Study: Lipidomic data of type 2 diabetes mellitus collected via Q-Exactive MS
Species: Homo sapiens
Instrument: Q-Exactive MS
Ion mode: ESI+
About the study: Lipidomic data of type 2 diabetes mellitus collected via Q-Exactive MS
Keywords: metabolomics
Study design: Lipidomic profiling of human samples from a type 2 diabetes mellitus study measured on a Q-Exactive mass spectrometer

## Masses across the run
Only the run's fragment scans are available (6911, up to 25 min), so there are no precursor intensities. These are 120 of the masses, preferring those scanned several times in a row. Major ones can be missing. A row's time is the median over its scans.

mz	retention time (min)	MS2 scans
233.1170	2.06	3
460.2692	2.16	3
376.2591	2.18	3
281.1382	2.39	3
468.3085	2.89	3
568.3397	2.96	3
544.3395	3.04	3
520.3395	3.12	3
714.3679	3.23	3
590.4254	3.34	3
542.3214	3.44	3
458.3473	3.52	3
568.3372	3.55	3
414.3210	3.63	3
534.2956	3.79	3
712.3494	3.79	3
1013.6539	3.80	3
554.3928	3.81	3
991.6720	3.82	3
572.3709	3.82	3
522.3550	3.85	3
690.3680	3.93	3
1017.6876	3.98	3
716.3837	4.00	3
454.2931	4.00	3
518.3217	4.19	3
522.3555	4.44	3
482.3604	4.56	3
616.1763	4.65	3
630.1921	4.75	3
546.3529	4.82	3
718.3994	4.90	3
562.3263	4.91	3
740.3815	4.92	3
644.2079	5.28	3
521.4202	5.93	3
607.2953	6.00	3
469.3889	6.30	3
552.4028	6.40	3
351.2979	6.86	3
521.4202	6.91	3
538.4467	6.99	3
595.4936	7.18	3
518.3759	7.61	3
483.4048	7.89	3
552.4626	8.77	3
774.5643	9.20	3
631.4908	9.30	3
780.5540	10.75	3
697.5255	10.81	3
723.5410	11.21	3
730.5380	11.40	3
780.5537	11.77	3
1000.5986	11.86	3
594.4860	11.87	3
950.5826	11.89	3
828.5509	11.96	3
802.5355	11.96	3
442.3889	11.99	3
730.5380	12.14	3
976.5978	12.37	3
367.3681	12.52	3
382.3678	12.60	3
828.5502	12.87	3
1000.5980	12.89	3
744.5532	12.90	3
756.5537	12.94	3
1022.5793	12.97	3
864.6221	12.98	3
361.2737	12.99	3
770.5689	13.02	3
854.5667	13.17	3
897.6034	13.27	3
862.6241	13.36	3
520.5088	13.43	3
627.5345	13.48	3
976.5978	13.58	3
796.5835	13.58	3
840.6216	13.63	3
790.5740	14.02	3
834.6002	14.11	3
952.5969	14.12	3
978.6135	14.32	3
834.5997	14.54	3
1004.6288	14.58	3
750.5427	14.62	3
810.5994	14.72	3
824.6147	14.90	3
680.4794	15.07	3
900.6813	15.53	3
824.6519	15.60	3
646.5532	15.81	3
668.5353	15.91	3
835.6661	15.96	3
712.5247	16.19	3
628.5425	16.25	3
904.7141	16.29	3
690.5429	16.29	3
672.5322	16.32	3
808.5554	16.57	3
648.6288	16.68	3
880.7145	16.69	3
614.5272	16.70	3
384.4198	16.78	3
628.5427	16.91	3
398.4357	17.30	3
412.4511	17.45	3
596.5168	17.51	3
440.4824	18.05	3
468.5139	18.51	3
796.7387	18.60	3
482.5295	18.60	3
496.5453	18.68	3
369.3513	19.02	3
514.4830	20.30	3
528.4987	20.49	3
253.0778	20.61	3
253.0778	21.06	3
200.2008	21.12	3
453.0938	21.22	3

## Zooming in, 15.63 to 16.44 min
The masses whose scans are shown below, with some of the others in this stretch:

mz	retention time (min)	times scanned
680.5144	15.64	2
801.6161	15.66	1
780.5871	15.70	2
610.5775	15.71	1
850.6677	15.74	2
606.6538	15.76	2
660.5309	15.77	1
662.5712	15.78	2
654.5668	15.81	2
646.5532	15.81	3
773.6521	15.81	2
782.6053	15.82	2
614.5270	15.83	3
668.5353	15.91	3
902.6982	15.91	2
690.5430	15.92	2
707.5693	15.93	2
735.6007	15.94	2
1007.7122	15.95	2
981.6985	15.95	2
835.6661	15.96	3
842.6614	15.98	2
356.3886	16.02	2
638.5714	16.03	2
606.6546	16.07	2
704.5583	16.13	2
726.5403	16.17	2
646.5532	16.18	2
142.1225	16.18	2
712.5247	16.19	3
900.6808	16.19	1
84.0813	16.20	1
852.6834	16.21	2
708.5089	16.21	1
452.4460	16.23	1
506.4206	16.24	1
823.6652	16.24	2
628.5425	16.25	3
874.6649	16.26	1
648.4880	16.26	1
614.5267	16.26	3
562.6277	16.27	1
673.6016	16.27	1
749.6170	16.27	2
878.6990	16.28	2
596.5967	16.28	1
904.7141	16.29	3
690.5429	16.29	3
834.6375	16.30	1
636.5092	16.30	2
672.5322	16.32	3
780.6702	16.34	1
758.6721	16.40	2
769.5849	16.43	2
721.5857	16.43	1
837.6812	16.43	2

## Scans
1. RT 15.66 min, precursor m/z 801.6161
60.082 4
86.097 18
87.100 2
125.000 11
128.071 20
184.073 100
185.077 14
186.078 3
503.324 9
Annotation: By mass alone: 128.071 C6H10NO2+, 86.097 C5H12N+. No confident formula. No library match.

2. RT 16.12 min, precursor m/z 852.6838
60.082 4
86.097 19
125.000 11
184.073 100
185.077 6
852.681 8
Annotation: Lipid: PC O-42:4 (C50H94NO7P, [M+H]+).
Assigned peaks:
  m/z 86.097 C5H12N+
  m/z 125.000 C2H6O4P+
  m/z 184.073 C5H15NO4P+
  m/z 852.681 C50H95NO7P+ precursor

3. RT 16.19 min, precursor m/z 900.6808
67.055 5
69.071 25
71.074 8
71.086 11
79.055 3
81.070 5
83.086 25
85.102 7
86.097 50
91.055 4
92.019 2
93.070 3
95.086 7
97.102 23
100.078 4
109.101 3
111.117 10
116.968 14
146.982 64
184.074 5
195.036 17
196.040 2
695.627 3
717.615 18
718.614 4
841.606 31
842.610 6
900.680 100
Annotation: By mass alone: 111.117 C8H15+, 97.102 C7H13+, 95.086 C7H11+, 91.055 C7H7+, 86.097 C5H12N+, 85.102 C6H13+, 83.086 C6H11+, 81.070 C6H9+, 71.086 C5H11+, 69.071 C5H9+, 67.055 C5H7+. No confident formula. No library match.

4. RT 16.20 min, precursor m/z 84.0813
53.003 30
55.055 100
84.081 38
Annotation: Tentative composition C5H10N+.
Assigned peaks:
  m/z 55.055 C4H7+ loss of CH3N
  m/z 84.081 C5H10N+ precursor

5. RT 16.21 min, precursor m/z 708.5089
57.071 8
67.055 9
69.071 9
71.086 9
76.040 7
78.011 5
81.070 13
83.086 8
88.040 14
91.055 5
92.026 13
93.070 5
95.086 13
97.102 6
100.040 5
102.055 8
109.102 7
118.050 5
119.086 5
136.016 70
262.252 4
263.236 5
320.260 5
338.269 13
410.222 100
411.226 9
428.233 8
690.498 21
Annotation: By mass alone: 119.086 C9H11+, 109.102 C8H13+, 102.055 C4H8NO2+, 100.040 C4H6NO2+, 97.102 C7H13+, 95.086 C7H11+, 88.040 C3H6NO2+, 83.086 C6H11+, 81.070 C6H9+, 76.040 C2H6NO2+, 71.086 C5H11+, 69.071 C5H9+. No confident formula. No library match.

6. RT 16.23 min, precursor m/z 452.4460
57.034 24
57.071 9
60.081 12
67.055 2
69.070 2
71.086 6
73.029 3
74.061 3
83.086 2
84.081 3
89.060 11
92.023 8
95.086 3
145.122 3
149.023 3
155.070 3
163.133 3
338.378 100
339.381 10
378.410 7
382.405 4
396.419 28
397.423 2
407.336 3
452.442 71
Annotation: By mass alone: 89.060 C4H9O2+, 71.086 C5H11+, 60.081 C3H10N+. No confident formula. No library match.

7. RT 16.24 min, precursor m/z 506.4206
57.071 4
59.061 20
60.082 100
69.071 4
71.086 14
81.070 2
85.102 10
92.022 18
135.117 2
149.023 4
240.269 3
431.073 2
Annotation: Tentative composition C31H56NO4+. The call may need more than this one scan.
Assigned peaks:
  m/z 69.071 C5H9+
  m/z 71.086 C5H11+
  m/z 85.102 C6H13+
  m/z 149.023 C8H5O3+

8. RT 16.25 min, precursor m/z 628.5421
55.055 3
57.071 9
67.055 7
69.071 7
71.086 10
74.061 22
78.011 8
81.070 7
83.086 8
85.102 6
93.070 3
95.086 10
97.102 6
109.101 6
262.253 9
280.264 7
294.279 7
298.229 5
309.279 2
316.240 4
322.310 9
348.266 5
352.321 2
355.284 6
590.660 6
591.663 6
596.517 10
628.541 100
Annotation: Losses from the precursor: CH4O to 596.517. By mass alone: 109.101 C8H13+, 97.102 C7H13+, 95.086 C7H11+, 93.070 C7H9+, 85.102 C6H13+, 83.086 C6H11+, 81.070 C6H9+, 74.061 C3H8NO+, 71.086 C5H11+, 69.071 C5H9+. No confident formula. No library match.

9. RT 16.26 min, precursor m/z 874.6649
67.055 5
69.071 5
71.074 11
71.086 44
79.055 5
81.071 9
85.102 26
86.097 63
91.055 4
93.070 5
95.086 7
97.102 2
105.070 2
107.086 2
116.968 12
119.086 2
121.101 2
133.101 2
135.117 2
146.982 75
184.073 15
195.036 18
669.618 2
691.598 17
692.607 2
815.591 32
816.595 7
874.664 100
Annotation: Elutes with scan 2, and the two masses fit one molecule, C50H94NO7P, as [M+H]+ there and [M+Na]+ here. So this ion is probably C50H94NNaO7P+.
Assigned peaks:
  m/z 67.055 C5H7+
  m/z 69.071 C5H9+
  m/z 71.086 C5H11+
  m/z 79.055 C6H7+
  m/z 81.071 C6H9+
  m/z 85.102 C6H13+
  m/z 86.097 C5H12N+
  m/z 91.055 C7H7+
  m/z 93.070 C7H9+
  m/z 95.086 C7H11+
  m/z 146.982 C2H5NaO4P+
  m/z 874.664 C50H94NNaO7P+ precursor

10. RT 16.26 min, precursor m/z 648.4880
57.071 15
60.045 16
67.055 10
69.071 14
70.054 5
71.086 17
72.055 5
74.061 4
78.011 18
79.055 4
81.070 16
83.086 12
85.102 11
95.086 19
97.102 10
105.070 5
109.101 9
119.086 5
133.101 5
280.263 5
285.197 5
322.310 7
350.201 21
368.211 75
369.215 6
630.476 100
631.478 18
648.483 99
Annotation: By mass alone: 119.086 C9H11+, 109.101 C8H13+, 97.102 C7H13+, 95.086 C7H11+, 85.102 C6H13+, 83.086 C6H11+, 81.070 C6H9+, 71.086 C5H11+, 69.071 C5H9+, 67.055 C5H7+. Formula candidates: C35H70NO7S+, score 0.09. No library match.

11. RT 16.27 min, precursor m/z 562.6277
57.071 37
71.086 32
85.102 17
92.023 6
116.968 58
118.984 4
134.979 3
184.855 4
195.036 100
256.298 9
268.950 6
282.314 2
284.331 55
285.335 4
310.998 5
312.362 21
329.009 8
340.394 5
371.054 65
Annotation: By mass alone: 85.102 C6H13+, 71.086 C5H11+. No confident formula. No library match.

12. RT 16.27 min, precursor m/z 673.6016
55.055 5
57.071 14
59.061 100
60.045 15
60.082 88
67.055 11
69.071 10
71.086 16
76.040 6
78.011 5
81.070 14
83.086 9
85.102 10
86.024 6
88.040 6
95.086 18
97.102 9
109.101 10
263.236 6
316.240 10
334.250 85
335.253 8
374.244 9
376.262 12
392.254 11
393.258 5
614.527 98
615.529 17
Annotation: By mass alone: 109.101 C8H13+, 97.102 C7H13+, 95.086 C7H11+, 88.040 C3H6NO2+, 86.024 C3H4NO2+, 85.102 C6H13+, 83.086 C6H11+, 81.070 C6H9+, 76.040 C2H6NO2+, 71.086 C5H11+, 69.071 C5H9+. No confident formula. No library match.

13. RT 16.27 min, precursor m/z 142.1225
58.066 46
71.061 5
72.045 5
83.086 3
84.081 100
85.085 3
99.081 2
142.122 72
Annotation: Ion C8H16NO+, likely [M+H]+ of C8H15NO; structure open.
Assigned peaks:
  m/z 58.066 C3H8N+ loss of C5H8O
  m/z 72.045 C3H6NO+ loss of C5H10
  m/z 84.081 C5H10N+ loss of C3H6O
  m/z 142.122 C8H16NO+ precursor

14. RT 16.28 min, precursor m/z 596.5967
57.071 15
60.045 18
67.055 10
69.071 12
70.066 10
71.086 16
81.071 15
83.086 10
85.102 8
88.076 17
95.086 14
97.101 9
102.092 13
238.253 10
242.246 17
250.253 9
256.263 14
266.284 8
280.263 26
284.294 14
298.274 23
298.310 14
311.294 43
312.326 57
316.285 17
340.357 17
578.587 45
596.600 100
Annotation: Composition C38H78NO3+; not identified further.

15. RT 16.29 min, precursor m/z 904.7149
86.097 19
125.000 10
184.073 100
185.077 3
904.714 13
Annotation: Ion C54H99NO7P+, likely [M+H]+ of C54H98NO7P; structure open.
Assigned peaks:
  m/z 86.097 C5H12N+
  m/z 125.000 C2H6O4P+
  m/z 184.073 C5H15NO4P+
  m/z 904.714 C54H99NO7P+ precursor

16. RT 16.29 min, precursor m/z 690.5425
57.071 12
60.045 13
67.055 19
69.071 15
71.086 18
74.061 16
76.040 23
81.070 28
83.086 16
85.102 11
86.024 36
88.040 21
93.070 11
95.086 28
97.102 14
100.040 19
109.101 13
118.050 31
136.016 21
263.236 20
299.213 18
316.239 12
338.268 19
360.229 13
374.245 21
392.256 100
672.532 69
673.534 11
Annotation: By mass alone: 118.050 C4H8NO3+, 109.101 C8H13+, 100.040 C4H6NO2+, 97.102 C7H13+, 95.086 C7H11+, 93.070 C7H9+, 88.040 C3H6NO2+, 86.024 C3H4NO2+, 85.102 C6H13+, 83.086 C6H11+, 81.070 C6H9+, 76.040 C2H6NO2+, 74.061 C3H8NO+, 71.086 C5H11+, 69.071 C5H9+. No confident formula. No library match.

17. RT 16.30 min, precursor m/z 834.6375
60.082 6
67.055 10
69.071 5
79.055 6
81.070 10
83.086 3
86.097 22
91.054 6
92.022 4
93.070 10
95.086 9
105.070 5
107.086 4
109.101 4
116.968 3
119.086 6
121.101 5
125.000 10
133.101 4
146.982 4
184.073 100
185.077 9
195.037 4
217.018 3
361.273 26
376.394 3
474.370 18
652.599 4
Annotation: Ion C49H89NO7P+, likely [M+H]+ of C49H88NO7P; structure open.
Assigned peaks:
  m/z 60.082 C3H10N+
  m/z 67.055 C5H7+
  m/z 69.071 C5H9+
  m/z 79.055 C6H7+
  m/z 81.070 C6H9+
  m/z 86.097 C5H12N+
  m/z 91.054 C7H7+
  m/z 93.070 C7H9+
  m/z 95.086 C7H11+
  m/z 105.070 C8H9+
  m/z 119.086 C9H11+
  m/z 121.101 C9H13+
  m/z 125.000 C2H6O4P+
  m/z 133.101 C10H13+
  m/z 184.073 C5H15NO4P+
  m/z 474.370 C30H50O4+•

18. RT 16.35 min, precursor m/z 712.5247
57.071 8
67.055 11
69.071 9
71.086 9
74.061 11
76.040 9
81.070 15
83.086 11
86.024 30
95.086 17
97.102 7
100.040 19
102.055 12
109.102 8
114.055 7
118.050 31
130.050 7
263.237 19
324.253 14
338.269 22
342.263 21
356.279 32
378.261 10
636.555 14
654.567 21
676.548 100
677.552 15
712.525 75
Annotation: By mass alone: 118.050 C4H8NO3+, 114.055 C5H8NO2+, 109.102 C8H13+, 102.055 C4H8NO2+, 100.040 C4H6NO2+, 97.102 C7H13+, 95.086 C7H11+, 86.024 C3H4NO2+, 83.086 C6H11+, 81.070 C6H9+, 76.040 C2H6NO2+, 74.061 C3H8NO+, 71.086 C5H11+, 69.071 C5H9+. No confident formula. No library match.

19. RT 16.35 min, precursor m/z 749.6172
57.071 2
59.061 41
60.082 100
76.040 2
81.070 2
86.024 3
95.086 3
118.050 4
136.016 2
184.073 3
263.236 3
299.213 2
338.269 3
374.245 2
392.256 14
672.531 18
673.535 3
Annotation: Tentative composition C41H86N2O7P+. Another ion of the same compound would help confirm this.
Assigned peaks:
  m/z 59.061 C2H7N2+
  m/z 60.082 C3H10N+

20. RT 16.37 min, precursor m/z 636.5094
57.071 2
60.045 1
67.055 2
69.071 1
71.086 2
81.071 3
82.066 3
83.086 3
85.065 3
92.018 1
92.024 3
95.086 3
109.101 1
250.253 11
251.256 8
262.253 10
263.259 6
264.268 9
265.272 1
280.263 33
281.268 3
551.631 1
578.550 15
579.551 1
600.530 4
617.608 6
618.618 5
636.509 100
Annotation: By mass alone: 95.086 C7H11+, 92.024 C4H2N3+, 85.065 C5H9O+, 83.086 C6H11+, 82.066 C5H8N+, 71.086 C5H11+, 67.055 C5H7+. No confident formula. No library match.

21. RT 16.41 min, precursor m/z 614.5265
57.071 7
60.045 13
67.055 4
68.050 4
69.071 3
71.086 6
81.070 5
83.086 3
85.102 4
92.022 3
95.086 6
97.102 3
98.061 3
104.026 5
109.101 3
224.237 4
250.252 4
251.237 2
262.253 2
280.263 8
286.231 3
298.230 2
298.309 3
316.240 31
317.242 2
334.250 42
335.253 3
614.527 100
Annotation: Tentative composition C38H73KNO2+. Another ion of the same compound would help confirm this.

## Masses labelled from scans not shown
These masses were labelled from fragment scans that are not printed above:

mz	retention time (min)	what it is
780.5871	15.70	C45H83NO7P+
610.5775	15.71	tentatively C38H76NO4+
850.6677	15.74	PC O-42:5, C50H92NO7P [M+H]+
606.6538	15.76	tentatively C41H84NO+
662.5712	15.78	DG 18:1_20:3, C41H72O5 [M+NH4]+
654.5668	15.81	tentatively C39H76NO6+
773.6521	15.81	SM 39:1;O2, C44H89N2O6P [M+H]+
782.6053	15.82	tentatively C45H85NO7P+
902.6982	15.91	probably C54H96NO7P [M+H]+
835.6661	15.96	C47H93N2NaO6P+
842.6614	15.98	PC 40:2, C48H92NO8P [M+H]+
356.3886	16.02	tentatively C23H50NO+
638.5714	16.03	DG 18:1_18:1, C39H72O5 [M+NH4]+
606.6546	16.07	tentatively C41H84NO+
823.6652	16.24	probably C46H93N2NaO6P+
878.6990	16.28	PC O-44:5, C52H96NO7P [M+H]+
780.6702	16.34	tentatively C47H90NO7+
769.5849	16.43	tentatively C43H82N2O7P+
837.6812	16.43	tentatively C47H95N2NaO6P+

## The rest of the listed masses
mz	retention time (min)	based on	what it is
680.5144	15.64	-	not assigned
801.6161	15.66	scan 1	not assigned
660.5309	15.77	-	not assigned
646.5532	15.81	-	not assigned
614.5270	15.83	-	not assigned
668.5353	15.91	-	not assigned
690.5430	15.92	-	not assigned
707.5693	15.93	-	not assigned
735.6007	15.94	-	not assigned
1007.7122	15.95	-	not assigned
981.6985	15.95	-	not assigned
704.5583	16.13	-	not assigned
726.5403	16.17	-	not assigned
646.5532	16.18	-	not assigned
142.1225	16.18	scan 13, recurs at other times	probably C8H15NO [M+H]+ (perhaps background, or a peak's tail)
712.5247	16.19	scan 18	not assigned
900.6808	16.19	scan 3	not assigned
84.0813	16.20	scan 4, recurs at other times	tentatively C5H10N+ (perhaps background, or a peak's tail)
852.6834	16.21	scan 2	PC O-42:4, C50H94NO7P [M+H]+
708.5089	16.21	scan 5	not assigned
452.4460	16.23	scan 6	not assigned
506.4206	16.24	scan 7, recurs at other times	tentatively C31H56NO4+ (perhaps background, or a peak's tail)
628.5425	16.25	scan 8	not assigned
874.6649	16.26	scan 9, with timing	probably [M+Na]+ of the molecule that gives 852.6834 (PC O-42:4)
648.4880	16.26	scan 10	not assigned
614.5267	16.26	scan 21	tentatively C38H73KNO2+
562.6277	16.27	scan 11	not assigned
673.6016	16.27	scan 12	not assigned
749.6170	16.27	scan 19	tentatively C41H86N2O7P+
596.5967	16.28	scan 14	probably C38H78NO3+
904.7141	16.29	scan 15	probably C54H98NO7P [M+H]+
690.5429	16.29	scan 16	not assigned
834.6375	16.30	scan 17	probably C49H88NO7P [M+H]+
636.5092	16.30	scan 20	not assigned
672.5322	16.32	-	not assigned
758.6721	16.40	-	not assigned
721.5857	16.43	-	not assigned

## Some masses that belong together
- At 16.21 min, 2 masses probably come from one molecule, PC O-42:4 (C50H94NO7P): 852.6834 [M+H]+ and 874.6649 [M+Na]+.